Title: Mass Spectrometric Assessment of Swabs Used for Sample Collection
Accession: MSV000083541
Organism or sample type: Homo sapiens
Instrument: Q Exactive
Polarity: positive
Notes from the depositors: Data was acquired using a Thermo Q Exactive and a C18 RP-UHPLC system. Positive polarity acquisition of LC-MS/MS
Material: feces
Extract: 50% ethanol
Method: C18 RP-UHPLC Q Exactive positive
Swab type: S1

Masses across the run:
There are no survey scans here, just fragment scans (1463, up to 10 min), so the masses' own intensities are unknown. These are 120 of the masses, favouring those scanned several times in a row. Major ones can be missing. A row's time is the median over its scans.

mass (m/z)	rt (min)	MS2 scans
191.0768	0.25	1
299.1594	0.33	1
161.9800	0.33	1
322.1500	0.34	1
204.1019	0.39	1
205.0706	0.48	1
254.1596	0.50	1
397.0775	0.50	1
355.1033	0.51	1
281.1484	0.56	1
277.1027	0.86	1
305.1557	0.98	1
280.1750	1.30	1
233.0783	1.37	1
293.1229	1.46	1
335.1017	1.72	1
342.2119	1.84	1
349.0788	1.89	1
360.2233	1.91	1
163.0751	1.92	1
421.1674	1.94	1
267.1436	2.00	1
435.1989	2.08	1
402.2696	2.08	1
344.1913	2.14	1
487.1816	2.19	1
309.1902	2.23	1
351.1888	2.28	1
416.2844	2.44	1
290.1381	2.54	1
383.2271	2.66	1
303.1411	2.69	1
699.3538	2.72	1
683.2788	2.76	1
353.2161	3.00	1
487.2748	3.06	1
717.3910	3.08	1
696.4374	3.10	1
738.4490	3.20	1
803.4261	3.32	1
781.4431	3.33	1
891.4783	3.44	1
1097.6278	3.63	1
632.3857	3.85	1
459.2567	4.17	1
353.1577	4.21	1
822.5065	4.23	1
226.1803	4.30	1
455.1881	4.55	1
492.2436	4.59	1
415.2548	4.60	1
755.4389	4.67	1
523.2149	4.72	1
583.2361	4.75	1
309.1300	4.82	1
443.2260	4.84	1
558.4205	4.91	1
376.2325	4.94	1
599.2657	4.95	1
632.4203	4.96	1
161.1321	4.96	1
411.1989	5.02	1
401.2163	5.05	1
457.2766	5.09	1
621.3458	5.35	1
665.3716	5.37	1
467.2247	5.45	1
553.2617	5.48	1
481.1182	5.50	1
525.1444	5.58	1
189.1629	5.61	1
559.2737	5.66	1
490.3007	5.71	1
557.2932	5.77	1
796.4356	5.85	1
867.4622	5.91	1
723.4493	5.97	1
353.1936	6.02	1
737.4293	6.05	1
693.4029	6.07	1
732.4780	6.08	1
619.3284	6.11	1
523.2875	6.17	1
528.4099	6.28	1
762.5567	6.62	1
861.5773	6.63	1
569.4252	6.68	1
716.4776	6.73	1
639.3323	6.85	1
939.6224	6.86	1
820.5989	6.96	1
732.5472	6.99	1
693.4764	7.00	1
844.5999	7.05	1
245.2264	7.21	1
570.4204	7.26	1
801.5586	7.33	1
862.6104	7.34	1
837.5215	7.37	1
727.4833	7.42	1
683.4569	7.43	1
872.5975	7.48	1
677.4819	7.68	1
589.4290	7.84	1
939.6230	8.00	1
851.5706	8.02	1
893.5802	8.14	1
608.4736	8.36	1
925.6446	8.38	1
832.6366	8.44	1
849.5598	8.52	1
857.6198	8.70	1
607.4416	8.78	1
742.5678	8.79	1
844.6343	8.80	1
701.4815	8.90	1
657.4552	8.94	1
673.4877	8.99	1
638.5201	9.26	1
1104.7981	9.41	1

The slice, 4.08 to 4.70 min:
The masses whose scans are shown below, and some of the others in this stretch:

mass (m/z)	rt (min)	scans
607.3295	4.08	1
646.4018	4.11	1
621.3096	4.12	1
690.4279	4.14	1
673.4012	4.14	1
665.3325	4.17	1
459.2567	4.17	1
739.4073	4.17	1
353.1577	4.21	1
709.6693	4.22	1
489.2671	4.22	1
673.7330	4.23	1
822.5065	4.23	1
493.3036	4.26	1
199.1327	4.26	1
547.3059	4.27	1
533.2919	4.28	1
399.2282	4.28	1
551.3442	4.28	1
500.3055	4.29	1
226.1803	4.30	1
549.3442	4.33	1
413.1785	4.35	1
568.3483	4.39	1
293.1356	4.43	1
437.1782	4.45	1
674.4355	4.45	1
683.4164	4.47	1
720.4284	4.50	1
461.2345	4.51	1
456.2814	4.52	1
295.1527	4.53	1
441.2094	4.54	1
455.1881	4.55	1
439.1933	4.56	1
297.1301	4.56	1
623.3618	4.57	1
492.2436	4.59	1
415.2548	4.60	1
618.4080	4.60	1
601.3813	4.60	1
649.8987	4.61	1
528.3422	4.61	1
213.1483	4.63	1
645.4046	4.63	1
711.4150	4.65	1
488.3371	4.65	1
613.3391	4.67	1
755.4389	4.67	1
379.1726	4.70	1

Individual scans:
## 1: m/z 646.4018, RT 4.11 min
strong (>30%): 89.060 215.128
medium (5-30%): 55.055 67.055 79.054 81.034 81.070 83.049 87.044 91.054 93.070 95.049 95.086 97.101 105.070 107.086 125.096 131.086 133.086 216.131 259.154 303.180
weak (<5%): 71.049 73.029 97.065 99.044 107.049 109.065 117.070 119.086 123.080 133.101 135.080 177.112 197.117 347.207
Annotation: Likely formula C29H56O14 ([M+NH4]+, ion C29H60NO14+). Estimated probability 0.99.
Fragment ions: 303.180: C15H27O6+; 259.154: C13H23O5+; 215.128: C11H19O4+; 131.086: C10H11+; 125.096: C8H13O+; 107.086: C8H11+; 107.049: C7H7O+; 105.070: C8H9+; 99.044: C5H7O2+; 97.101: C7H13+; 97.065: C6H9O+; 95.086: C7H11+; 95.049: C6H7O+; 93.070: C7H9+; 91.054: C7H7+; 89.060: C4H9O2+; 87.044: C4H7O2+; 83.049: C5H7O+; 81.070: C6H9+; 81.034: C5H5O+; 79.054: C6H7+; 67.055: C5H7+; 55.055: C4H7+
Chance of each structure for C29H56O14 [M+NH4]+: C#CCOCCOCCOCCOCCOCCOCCOCCOCCOCCOCCOCCOCCOCCO, p=0.14; O=C(O)CCCCCCCC(=O)OCCOCCOCCOCCOCCOCCOCCOCCOCCOCCO (in silico), p=0.11; none of these, p=0.75

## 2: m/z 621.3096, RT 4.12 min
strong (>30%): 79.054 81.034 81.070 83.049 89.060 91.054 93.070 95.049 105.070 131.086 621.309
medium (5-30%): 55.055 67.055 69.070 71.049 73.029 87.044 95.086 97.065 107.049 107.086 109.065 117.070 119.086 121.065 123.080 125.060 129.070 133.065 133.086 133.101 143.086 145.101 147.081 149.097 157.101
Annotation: By mass alone: 157.101 C12H13+, 149.097 C10H13O+, 145.101 C11H13+, 143.086 C11H11+, 131.086 C10H11+, 129.070 C10H9+, 125.060 C7H9O2+, 123.080 C8H11O+, 121.065 C8H9O+, 119.086 C9H11+, 117.070 C9H9+, 109.065 C7H9O+, 107.086 C8H11+, 107.049 C7H7O+, 105.070 C8H9+, 97.065 C6H9O+, 95.086 C7H11+, 95.049 C6H7O+, 93.070 C7H9+, 91.054 C7H7+, 89.060 C4H9O2+, 87.044 C4H7O2+, 83.049 C5H7O+, 81.070 C6H9+, 81.034 C5H5O+, 79.054 C6H7+, 73.029 C3H5O2+, 71.049 C4H7O+, 69.070 C5H9+, 67.055 C5H7+, 55.055 C4H7+. Possible markers: 91.054 (benzyl or tropylium), 89.060 (polyethylene glycol unit). Ranked ion formulas (unconfirmed): C29H49O14+, score 0.42. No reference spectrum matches.

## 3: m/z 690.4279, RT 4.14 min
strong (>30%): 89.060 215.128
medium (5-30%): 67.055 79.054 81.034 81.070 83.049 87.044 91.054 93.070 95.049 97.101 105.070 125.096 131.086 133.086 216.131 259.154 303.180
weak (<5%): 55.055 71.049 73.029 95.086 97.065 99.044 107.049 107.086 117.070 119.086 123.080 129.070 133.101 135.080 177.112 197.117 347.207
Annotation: Likely formula C31H60O15 ([M+NH4]+, ion C31H64NO15+). Estimated probability 0.92.
Fragment ions: 303.180: C15H27O6+; 259.154: C13H23O5+; 215.128: C11H19O4+; 131.086: C10H11+; 125.096: C8H13O+; 107.086: C8H11+; 105.070: C8H9+; 99.044: C5H7O2+; 97.101: C7H13+; 95.049: C6H7O+; 93.070: C7H9+; 91.054: C7H7+; 89.060: C4H9O2+; 87.044: C4H7O2+; 83.049: C5H7O+; 81.070: C6H9+; 81.034: C5H5O+; 79.054: C6H7+; 67.055: C5H7+; 55.055: C4H7+
Chance of each structure for C31H60O15 [M+NH4]+: O=C(O)CCCCCCCC(=O)OCCOCCOCCOCCOCCOCCOCCOCCOCCOCCOCCO (in silico), p=0.20; none of these, p=0.80

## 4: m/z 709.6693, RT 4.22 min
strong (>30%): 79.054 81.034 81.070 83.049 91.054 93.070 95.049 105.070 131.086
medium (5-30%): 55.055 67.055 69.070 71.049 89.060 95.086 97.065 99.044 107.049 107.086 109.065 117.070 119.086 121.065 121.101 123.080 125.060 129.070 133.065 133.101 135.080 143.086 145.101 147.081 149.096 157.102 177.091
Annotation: Best formula C45H88O5 as [M+H]+; not identified further.
Fragment ions: 177.091: C11H13O2+; 157.102: C12H13+; 149.096: C10H13O+; 147.081: C10H11O+; 145.101: C11H13+; 143.086: C11H11+; 135.080: C9H11O+; 133.065: C9H9O+; 131.086: C10H11+; 129.070: C10H9+; 125.060: C7H9O2+; 123.080: C8H11O+; 121.101: C9H13+; 121.065: C8H9O+; 119.086: C9H11+; 117.070: C9H9+; 109.065: C7H9O+; 107.086: C8H11+; 107.049: C7H7O+; 105.070: C8H9+; 99.044: C5H7O2+; 97.065: C6H9O+; 95.086: C7H11+; 95.049: C6H7O+; 93.070: C7H9+; 91.054: C7H7+; 83.049: C5H7O+; 81.070: C6H9+; 81.034: C5H5O+; 79.054: C6H7+; 71.049: C4H7O+; 69.070: C5H9+; 67.055: C5H7+; 55.055: C4H7+

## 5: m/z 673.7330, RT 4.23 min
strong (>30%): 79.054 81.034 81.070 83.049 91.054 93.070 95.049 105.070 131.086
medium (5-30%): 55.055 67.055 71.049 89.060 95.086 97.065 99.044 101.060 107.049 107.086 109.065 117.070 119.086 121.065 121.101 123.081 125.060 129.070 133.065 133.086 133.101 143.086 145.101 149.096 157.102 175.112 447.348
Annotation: By mass alone: 157.102 C12H13+, 149.096 C10H13O+, 145.101 C11H13+, 143.086 C11H11+, 131.086 C10H11+, 129.070 C10H9+, 125.060 C7H9O2+, 123.081 C8H11O+, 121.101 C9H13+, 121.065 C8H9O+, 119.086 C9H11+, 117.070 C9H9+, 109.065 C7H9O+, 107.086 C8H11+, 107.049 C7H7O+, 105.070 C8H9+, 101.060 C5H9O2+, 99.044 C5H7O2+, 97.065 C6H9O+, 95.086 C7H11+, 95.049 C6H7O+, 93.070 C7H9+, 91.054 C7H7+, 89.060 C4H9O2+, 83.049 C5H7O+, 81.070 C6H9+, 81.034 C5H5O+, 79.054 C6H7+, 71.049 C4H7O+, 67.055 C5H7+, 55.055 C4H7+. Possible markers: 91.054 (benzyl or tropylium), 89.060 (polyethylene glycol unit). Formula: undetermined. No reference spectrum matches.

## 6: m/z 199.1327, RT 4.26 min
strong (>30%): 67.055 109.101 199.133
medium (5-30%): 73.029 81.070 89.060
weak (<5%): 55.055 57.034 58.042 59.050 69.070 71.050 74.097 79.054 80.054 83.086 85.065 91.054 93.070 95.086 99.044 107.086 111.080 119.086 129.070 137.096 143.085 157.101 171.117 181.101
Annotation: Ion formula C11H19O3+; adduct and structure open. Estimated probability 0.97.
Fragment ions: 199.133: C11H19O3+ precursor; 137.096: C9H13O+ (loss of C2H6O2); 129.070: C10H9+; 119.086: C9H11+; 111.080: C7H11O+ (loss of C4H8O2); 109.101: C8H13+ (loss of C3H6O3); 99.044: C5H7O2+ (loss of C6H12O); 95.086: C7H11+ (loss of C4H8O3); 93.070: C7H9+ (loss of C4H10O3); 91.054: C7H7+; 83.086: C6H11+ (loss of C5H8O3); 81.070: C6H9+ (loss of C5H10O3); 73.029: C3H5O2+ (loss of C8H14O); 71.050: C4H7O+ (loss of C7H12O2); 69.070: C5H9+ (loss of C6H10O3); 67.055: C5H7+ (loss of C6H12O3); 59.050: C3H7O+ (loss of C8H12O2); 57.034: C3H5O+ (loss of C8H14O2); 55.055: C4H7+ (loss of C7H12O3)

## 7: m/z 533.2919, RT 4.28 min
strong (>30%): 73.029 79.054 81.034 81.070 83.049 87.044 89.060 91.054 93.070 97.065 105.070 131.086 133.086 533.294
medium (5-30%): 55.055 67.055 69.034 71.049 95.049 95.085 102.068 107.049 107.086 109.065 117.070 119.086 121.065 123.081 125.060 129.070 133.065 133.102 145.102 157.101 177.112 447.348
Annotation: Ion formula probably C24H46NaO11+. Another ion of the same compound would help confirm this. Estimated probability 0.75.
Fragment ions: 533.294: C24H46NaO11+ precursor; 157.101: C12H13+; 145.102: C11H13+; 133.065: C9H9O+; 131.086: C10H11+; 129.070: C10H9+; 125.060: C7H9O2+; 123.081: C8H11O+; 121.065: C8H9O+; 119.086: C9H11+; 117.070: C9H9+; 109.065: C7H9O+; 107.086: C8H11+; 107.049: C7H7O+; 105.070: C8H9+; 97.065: C6H9O+; 95.085: C7H11+; 95.049: C6H7O+; 93.070: C7H9+; 91.054: C7H7+; 89.060: C4H9O2+; 87.044: C4H7O2+; 83.049: C5H7O+; 81.070: C6H9+; 81.034: C5H5O+; 79.054: C6H7+; 73.029: C3H5O2+; 71.049: C4H7O+; 69.034: C4H5O+; 67.055: C5H7+; 55.055: C4H7+

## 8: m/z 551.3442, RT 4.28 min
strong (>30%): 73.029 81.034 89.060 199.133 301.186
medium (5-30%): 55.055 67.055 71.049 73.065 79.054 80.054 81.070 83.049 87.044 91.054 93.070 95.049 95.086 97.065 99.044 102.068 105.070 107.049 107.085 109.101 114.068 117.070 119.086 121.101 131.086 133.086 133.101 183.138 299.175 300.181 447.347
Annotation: By mass alone: 131.086 C10H11+, 121.101 C9H13+, 119.086 C9H11+, 117.070 C9H9+, 109.101 C8H13+, 107.085 C8H11+, 107.049 C7H7O+, 105.070 C8H9+, 99.044 C5H7O2+, 97.065 C6H9O+, 95.086 C7H11+, 95.049 C6H7O+, 93.070 C7H9+, 91.054 C7H7+, 89.060 C4H9O2+, 87.044 C4H7O2+, 83.049 C5H7O+, 81.070 C6H9+, 81.034 C5H5O+, 79.054 C6H7+, 73.065 C4H9O+, 73.029 C3H5O2+, 71.049 C4H7O+, 67.055 C5H7+, 55.055 C4H7+. Possible markers: 91.054 (benzyl or tropylium), 89.060 (polyethylene glycol unit). Ranked ion formulas (unconfirmed): C28H47N4O7+, score 0.14. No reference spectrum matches.

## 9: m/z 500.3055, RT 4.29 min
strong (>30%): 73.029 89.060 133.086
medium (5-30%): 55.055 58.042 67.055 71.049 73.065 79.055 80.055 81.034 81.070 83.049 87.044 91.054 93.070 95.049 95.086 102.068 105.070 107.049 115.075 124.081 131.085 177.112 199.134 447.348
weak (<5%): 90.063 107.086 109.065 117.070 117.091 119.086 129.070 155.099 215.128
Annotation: Ranked ion formulas (unconfirmed): C22H46NO11+, score 0.67. Top candidate: [M+NH4]+ of C22H42O11. If C22H46NO11+: assigned ions: 199.134 C11H19O3+, 131.085 C10H11+, 115.075 C6H11O2+, 107.049 C7H7O+, 105.070 C8H9+, 95.086 C7H11+, 95.049 C6H7O+, 93.070 C7H9+, 91.054 C7H7+, 89.060 C4H9O2+, 87.044 C4H7O2+, 83.049 C5H7O+, 81.070 C6H9+, 81.034 C5H5O+, 79.055 C6H7+, 73.065 C4H9O+, 73.029 C3H5O2+, 71.049 C4H7O+, 67.055 C5H7+, 55.055 C4H7+. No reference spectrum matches.

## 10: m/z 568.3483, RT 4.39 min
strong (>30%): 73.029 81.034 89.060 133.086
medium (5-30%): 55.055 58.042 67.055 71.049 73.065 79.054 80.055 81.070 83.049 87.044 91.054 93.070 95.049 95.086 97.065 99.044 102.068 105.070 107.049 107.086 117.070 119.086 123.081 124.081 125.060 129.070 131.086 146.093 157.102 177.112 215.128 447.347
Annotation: Ranked ion formulas (unconfirmed): C30H50NO9+, score 0.67. If C30H50NO9+: fragment formulas: 447.347 C28H47O4+, 215.128 C11H19O4+, 157.102 C12H13+, 131.086 C10H11+, 129.070 C10H9+, 125.060 C7H9O2+, 123.081 C8H11O+, 119.086 C9H11+, 117.070 C9H9+, 107.086 C8H11+, 107.049 C7H7O+, 105.070 C8H9+, 99.044 C5H7O2+, 97.065 C6H9O+, 95.086 C7H11+, 95.049 C6H7O+, 93.070 C7H9+, 91.054 C7H7+, 89.060 C4H9O2+, 87.044 C4H7O2+, 83.049 C5H7O+, 81.070 C6H9+, 81.034 C5H5O+, 79.054 C6H7+, 73.065 C4H9O+, 73.029 C3H5O2+, 71.049 C4H7O+, 67.055 C5H7+, 55.055 C4H7+. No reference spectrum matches.

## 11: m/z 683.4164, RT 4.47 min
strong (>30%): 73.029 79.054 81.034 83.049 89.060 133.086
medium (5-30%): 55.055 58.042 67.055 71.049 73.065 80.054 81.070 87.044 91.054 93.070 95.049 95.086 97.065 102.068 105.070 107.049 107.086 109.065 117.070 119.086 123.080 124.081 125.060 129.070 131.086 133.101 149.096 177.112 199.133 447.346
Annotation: By mass alone: 149.096 C10H13O+, 131.086 C10H11+, 129.070 C10H9+, 125.060 C7H9O2+, 123.080 C8H11O+, 119.086 C9H11+, 117.070 C9H9+, 109.065 C7H9O+, 107.086 C8H11+, 107.049 C7H7O+, 105.070 C8H9+, 97.065 C6H9O+, 95.086 C7H11+, 95.049 C6H7O+, 93.070 C7H9+, 91.054 C7H7+, 89.060 C4H9O2+, 87.044 C4H7O2+, 83.049 C5H7O+, 81.070 C6H9+, 81.034 C5H5O+, 79.054 C6H7+, 73.065 C4H9O+, 73.029 C3H5O2+, 71.049 C4H7O+, 67.055 C5H7+, 55.055 C4H7+. Possible markers: 91.054 (benzyl or tropylium), 89.060 (polyethylene glycol unit). Ranked ion formulas (unconfirmed): C40H59O9+, score 0.12. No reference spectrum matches.

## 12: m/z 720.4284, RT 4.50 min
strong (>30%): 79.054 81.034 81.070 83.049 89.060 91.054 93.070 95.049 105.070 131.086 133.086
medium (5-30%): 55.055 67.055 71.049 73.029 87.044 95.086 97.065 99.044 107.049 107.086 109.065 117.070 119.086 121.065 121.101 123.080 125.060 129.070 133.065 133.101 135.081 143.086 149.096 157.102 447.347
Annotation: By mass alone: 157.102 C12H13+, 149.096 C10H13O+, 143.086 C11H11+, 135.081 C9H11O+, 131.086 C10H11+, 129.070 C10H9+, 125.060 C7H9O2+, 123.080 C8H11O+, 121.101 C9H13+, 121.065 C8H9O+, 119.086 C9H11+, 117.070 C9H9+, 109.065 C7H9O+, 107.086 C8H11+, 107.049 C7H7O+, 105.070 C8H9+, 99.044 C5H7O2+, 97.065 C6H9O+, 95.086 C7H11+, 95.049 C6H7O+, 93.070 C7H9+, 91.054 C7H7+, 89.060 C4H9O2+, 87.044 C4H7O2+, 83.049 C5H7O+, 81.070 C6H9+, 81.034 C5H5O+, 79.054 C6H7+, 73.029 C3H5O2+, 71.049 C4H7O+, 67.055 C5H7+, 55.055 C4H7+. Possible markers: 91.054 (benzyl or tropylium), 89.060 (polyethylene glycol unit). Ranked ion formulas (unconfirmed): C32H67NO14P+, score 0.18; C37H63NNaO11+, score 0.09. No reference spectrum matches.

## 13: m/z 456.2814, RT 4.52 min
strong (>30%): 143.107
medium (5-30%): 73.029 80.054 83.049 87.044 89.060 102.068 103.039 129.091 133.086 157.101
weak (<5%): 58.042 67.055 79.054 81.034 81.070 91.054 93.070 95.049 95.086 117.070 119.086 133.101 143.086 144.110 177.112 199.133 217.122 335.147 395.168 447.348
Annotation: Tentatively CCCCCC(=O)OCCOCCOCCOCCOCCOCCOCC(=O)O or a related isomer (C20H38O10, [M+NH4]+). Estimated probability 0.50.
Fragment ions: 157.101: C12H13+; 143.107: C8H15O2+; 129.091: C7H13O2+; 103.039: C4H7O3+; 89.060: C4H9O2+; 87.044: C4H7O2+; 83.049: C5H7O+; 79.054: C6H7+; 73.029: C3H5O2+
Chance of each structure for C20H38O10 [M+NH4]+: CCCCCC(=O)OCCOCCOCCOCCOCCOCCOCC(=O)O, p=0.36; none of these, p=0.64

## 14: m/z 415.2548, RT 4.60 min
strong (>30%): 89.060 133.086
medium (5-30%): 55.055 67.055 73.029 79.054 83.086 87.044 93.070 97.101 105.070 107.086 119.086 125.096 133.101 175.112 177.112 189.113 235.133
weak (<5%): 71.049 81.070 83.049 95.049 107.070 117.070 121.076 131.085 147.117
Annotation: [M+H]+ of C18H38O10; best candidate, uncertain: Nonaethylene glycol, OCCOCCOCCOCCOCCOCCOCCOCCOCCO. Estimated probability 0.51.
Fragment ions: 189.113: C9H17O4+; 175.112: C12H15O+; 125.096: C8H13O+; 119.086: C9H11+; 107.086: C8H11+; 105.070: C8H9+; 97.101: C7H13+; 93.070: C7H9+; 89.060: C4H9O2+; 87.044: C4H7O2+; 83.086: C6H11+; 79.054: C6H7+; 73.029: C3H5O2+; 67.055: C5H7+; 55.055: C4H7+
Chance of each structure for C18H38O10 [M+H]+: Nonaethylene glycol, OCCOCCOCCOCCOCCOCCOCCOCCOCCO, p=0.51; none of these, p=0.49

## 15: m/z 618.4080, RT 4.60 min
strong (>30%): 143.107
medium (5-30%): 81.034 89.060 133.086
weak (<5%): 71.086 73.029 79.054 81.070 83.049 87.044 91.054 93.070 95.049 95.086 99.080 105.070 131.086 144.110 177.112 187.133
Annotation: [M+NH4]+ of C28H56O13, probably CCCCCC(=O)OCCOCCOCCOCCOCCOCCOCCOCCOCCOCCOCCO. Estimated probability 0.70.
Fragment ions: 143.107: C8H15O2+ (piece *CCOC(=O)CCCCC); 89.060: C4H9O2+ (piece *CCOCCO); 87.044: C4H7O2+; 83.049: C5H7O+; 81.034: C5H5O+; 79.054: C6H7+
Chance of each structure for C28H56O13 [M+NH4]+: CCCCCC(=O)OCCOCCOCCOCCOCCOCCOCCOCCOCCOCCOCCO, p=0.70; CCC(C)(C)C(=O)OCCOCCOCCOCCOCCOCCOCCOCCOCCOCCOCCO, p=0.03; none of these, p=0.27

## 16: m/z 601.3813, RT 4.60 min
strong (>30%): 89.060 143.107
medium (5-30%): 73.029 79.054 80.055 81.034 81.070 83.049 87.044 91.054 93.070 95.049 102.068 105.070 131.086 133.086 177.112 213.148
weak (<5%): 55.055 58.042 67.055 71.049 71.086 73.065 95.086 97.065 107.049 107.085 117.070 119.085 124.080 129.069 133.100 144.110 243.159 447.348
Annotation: Appears at about the same time as scan 15, and the two masses fit one molecule, C28H56O13, as [M+NH4]+ there and [M+H]+ here. So this ion is probably C28H57O13+.
Fragment ions: 213.148: C12H21O3+; 143.107: C8H15O2+; 131.086: C10H11+; 107.049: C7H7O+; 105.070: C8H9+; 97.065: C6H9O+; 95.086: C7H11+; 95.049: C6H7O+; 93.070: C7H9+; 91.054: C7H7+; 89.060: C4H9O2+; 87.044: C4H7O2+; 83.049: C5H7O+; 81.070: C6H9+; 81.034: C5H5O+; 79.054: C6H7+; 73.029: C3H5O2+; 71.086: C5H11+; 67.055: C5H7+
Chance of each structure for C28H56O13 [M+H]+: CCCCCC(=O)OCCOCCOCCOCCOCCOCCOCCOCCOCCOCCOCCO, p=0.34; CCC(C)(C)C(=O)OCCOCCOCCOCCOCCOCCOCCOCCOCCOCCOCCO, p=0.07; none of these, p=0.59

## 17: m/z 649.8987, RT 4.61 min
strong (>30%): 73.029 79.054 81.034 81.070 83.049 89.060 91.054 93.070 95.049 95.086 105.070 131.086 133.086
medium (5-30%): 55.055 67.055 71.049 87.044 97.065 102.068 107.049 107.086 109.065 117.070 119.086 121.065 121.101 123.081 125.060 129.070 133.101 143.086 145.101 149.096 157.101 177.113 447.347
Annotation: By mass alone: 157.101 C12H13+, 149.096 C10H13O+, 145.101 C11H13+, 143.086 C11H11+, 131.086 C10H11+, 129.070 C10H9+, 125.060 C7H9O2+, 123.081 C8H11O+, 121.101 C9H13+, 121.065 C8H9O+, 119.086 C9H11+, 117.070 C9H9+, 109.065 C7H9O+, 107.086 C8H11+, 107.049 C7H7O+, 105.070 C8H9+, 97.065 C6H9O+, 95.086 C7H11+, 95.049 C6H7O+, 93.070 C7H9+, 91.054 C7H7+, 89.060 C4H9O2+, 87.044 C4H7O2+, 83.049 C5H7O+, 81.070 C6H9+, 81.034 C5H5O+, 79.054 C6H7+, 73.029 C3H5O2+, 71.049 C4H7O+, 67.055 C5H7+, 55.055 C4H7+. Possible markers: 91.054 (benzyl or tropylium), 89.060 (polyethylene glycol unit). Formula: undetermined. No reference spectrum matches.

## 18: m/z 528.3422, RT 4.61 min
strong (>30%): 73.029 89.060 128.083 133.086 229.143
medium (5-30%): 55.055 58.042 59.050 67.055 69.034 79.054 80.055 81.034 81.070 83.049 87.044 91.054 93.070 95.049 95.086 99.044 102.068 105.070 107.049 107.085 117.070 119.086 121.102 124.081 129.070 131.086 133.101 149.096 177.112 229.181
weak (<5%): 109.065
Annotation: By mass alone: 149.096 C10H13O+, 131.086 C10H11+, 129.070 C10H9+, 121.102 C9H13+, 119.086 C9H11+, 117.070 C9H9+, 107.085 C8H11+, 107.049 C7H7O+, 105.070 C8H9+, 99.044 C5H7O2+, 95.086 C7H11+, 95.049 C6H7O+, 93.070 C7H9+, 91.054 C7H7+, 89.060 C4H9O2+, 87.044 C4H7O2+, 83.049 C5H7O+, 81.070 C6H9+, 81.034 C5H5O+, 79.054 C6H7+, 73.029 C3H5O2+, 69.034 C4H5O+, 67.055 C5H7+, 59.050 C3H7O+, 55.055 C4H7+. Possible markers: 91.054 (benzyl or tropylium), 89.060 (polyethylene glycol unit). Formula: undetermined. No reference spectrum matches.

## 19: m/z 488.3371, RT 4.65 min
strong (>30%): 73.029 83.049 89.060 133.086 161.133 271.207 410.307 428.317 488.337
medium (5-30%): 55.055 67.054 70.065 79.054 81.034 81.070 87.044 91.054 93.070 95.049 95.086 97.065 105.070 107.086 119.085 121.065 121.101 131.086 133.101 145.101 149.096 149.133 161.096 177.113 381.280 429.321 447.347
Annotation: Ion formula probably C29H46NO5+. Estimated probability 0.86.
Fragment ions: 488.337: C29H46NO5+ precursor; 428.317: C27H42NO3+ (loss of C2H4O2); 410.307: C27H40NO2+ (loss of C2H6O3); 381.280: C26H37O2+ (loss of C3H9NO3); 271.207: C19H27O+; 161.133: C12H17+; 161.096: C11H13O+; 149.133: C11H17+; 149.096: C10H13O+; 145.101: C11H13+; 131.086: C10H11+; 121.101: C9H13+; 121.065: C8H9O+; 119.085: C9H11+; 107.086: C8H11+; 105.070: C8H9+; 97.065: C6H9O+; 95.086: C7H11+; 95.049: C6H7O+; 93.070: C7H9+; 91.054: C7H7+; 87.044: C4H7O2+; 83.049: C5H7O+; 81.070: C6H9+; 81.034: C5H5O+; 79.054: C6H7+; 73.029: C3H5O2+; 70.065: C4H8N+; 67.054: C5H7+; 55.055: C4H7+

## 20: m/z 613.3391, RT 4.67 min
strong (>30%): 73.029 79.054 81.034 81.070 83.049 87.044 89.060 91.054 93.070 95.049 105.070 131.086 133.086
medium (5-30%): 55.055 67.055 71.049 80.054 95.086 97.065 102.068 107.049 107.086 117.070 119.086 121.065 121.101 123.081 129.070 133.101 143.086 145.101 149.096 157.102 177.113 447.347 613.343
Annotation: By mass alone: 157.102 C12H13+, 149.096 C10H13O+, 145.101 C11H13+, 143.086 C11H11+, 131.086 C10H11+, 129.070 C10H9+, 123.081 C8H11O+, 121.101 C9H13+, 121.065 C8H9O+, 119.086 C9H11+, 117.070 C9H9+, 107.086 C8H11+, 107.049 C7H7O+, 105.070 C8H9+, 97.065 C6H9O+, 95.086 C7H11+, 95.049 C6H7O+, 93.070 C7H9+, 91.054 C7H7+, 89.060 C4H9O2+, 87.044 C4H7O2+, 83.049 C5H7O+, 81.070 C6H9+, 81.034 C5H5O+, 79.054 C6H7+, 73.029 C3H5O2+, 71.049 C4H7O+, 67.055 C5H7+, 55.055 C4H7+. Possible markers: 91.054 (benzyl or tropylium), 89.060 (polyethylene glycol unit). Ranked ion formulas (unconfirmed): C32H53O9S+, score 0.46. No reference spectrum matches.

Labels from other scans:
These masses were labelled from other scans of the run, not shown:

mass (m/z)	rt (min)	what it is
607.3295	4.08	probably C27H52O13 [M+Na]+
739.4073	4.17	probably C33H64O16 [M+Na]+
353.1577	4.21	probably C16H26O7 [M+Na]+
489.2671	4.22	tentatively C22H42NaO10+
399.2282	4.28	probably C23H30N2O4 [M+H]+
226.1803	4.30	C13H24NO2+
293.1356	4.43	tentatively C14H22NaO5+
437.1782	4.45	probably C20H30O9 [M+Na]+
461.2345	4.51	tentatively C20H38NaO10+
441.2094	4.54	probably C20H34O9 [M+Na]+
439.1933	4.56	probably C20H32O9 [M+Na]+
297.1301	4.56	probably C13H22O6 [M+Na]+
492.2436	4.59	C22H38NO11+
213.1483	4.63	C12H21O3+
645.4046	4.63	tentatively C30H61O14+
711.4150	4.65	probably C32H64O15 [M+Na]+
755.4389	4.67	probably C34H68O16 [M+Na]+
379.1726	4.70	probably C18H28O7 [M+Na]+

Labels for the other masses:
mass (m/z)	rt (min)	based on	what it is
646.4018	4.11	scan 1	probably C29H56O14 [M+NH4]+, in a PEG-type series, so probably a contaminant
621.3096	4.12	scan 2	unknown
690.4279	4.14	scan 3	probably C31H60O15 [M+NH4]+, in a PEG-type series, so probably a contaminant
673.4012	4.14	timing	probably [M+H]+ of the molecule that gives 690.4279 (C31H60O15), in a PEG-type series, so probably a contaminant
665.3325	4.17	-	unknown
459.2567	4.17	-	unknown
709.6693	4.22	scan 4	probably C45H88O5 [M+H]+
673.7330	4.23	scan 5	unknown
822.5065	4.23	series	probably an ethoxylated polymer, one of a series 44.026 Da apart in neutral mass
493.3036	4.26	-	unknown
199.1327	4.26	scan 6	C11H19O3+
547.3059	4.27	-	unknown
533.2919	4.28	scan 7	tentatively C24H46NaO11+
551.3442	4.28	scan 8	unknown
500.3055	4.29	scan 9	unknown
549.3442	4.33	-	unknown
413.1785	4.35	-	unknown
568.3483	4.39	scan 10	unknown
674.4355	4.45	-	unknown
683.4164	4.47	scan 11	unknown
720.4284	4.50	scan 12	unknown
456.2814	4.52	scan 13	tentatively CCCCCC(=O)OCCOCCOCCOCCOCCOCCOCC(=O)O or an isomer, C20H38O10 [M+NH4]+, usually a lab contaminant
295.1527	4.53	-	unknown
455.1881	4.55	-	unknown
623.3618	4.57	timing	probably [M+Na]+ of the molecule that gives 618.4080 (likely CCCCCC(=O)OCCOCCOCCOCCOCCOCCOCCOCCOCCOCCOCCO), usually a lab contaminant
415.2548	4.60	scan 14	tentatively Nonaethylene glycol, C18H38O10 [M+H]+, usually a lab contaminant
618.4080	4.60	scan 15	likely CCCCCC(=O)OCCOCCOCCOCCOCCOCCOCCOCCOCCOCCOCCO, C28H56O13 [M+NH4]+, usually a lab contaminant
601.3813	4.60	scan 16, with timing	probably [M+H]+ of the molecule that gives 618.4080 (likely CCCCCC(=O)OCCOCCOCCOCCOCCOCCOCCOCCOCCOCCOCCO), usually a lab contaminant
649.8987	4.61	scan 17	unknown
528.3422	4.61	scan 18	unknown
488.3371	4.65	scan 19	tentatively C29H46NO5+
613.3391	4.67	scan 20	unknown

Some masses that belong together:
- At 4.14 min, 2 masses probably come from one molecule, C31H60O15, in a PEG-type series, so probably a contaminant: 690.4279 [M+NH4]+ and 673.4012 [M+H]+.
- At 4.60 min, 3 masses probably come from one molecule, likely CCCCCC(=O)OCCOCCOCCOCCOCCOCCOCCOCCOCCOCCOCCO (C28H56O13), usually a lab contaminant: 618.4080 [M+NH4]+, 601.3813 [M+H]+ and 623.3618 [M+Na]+.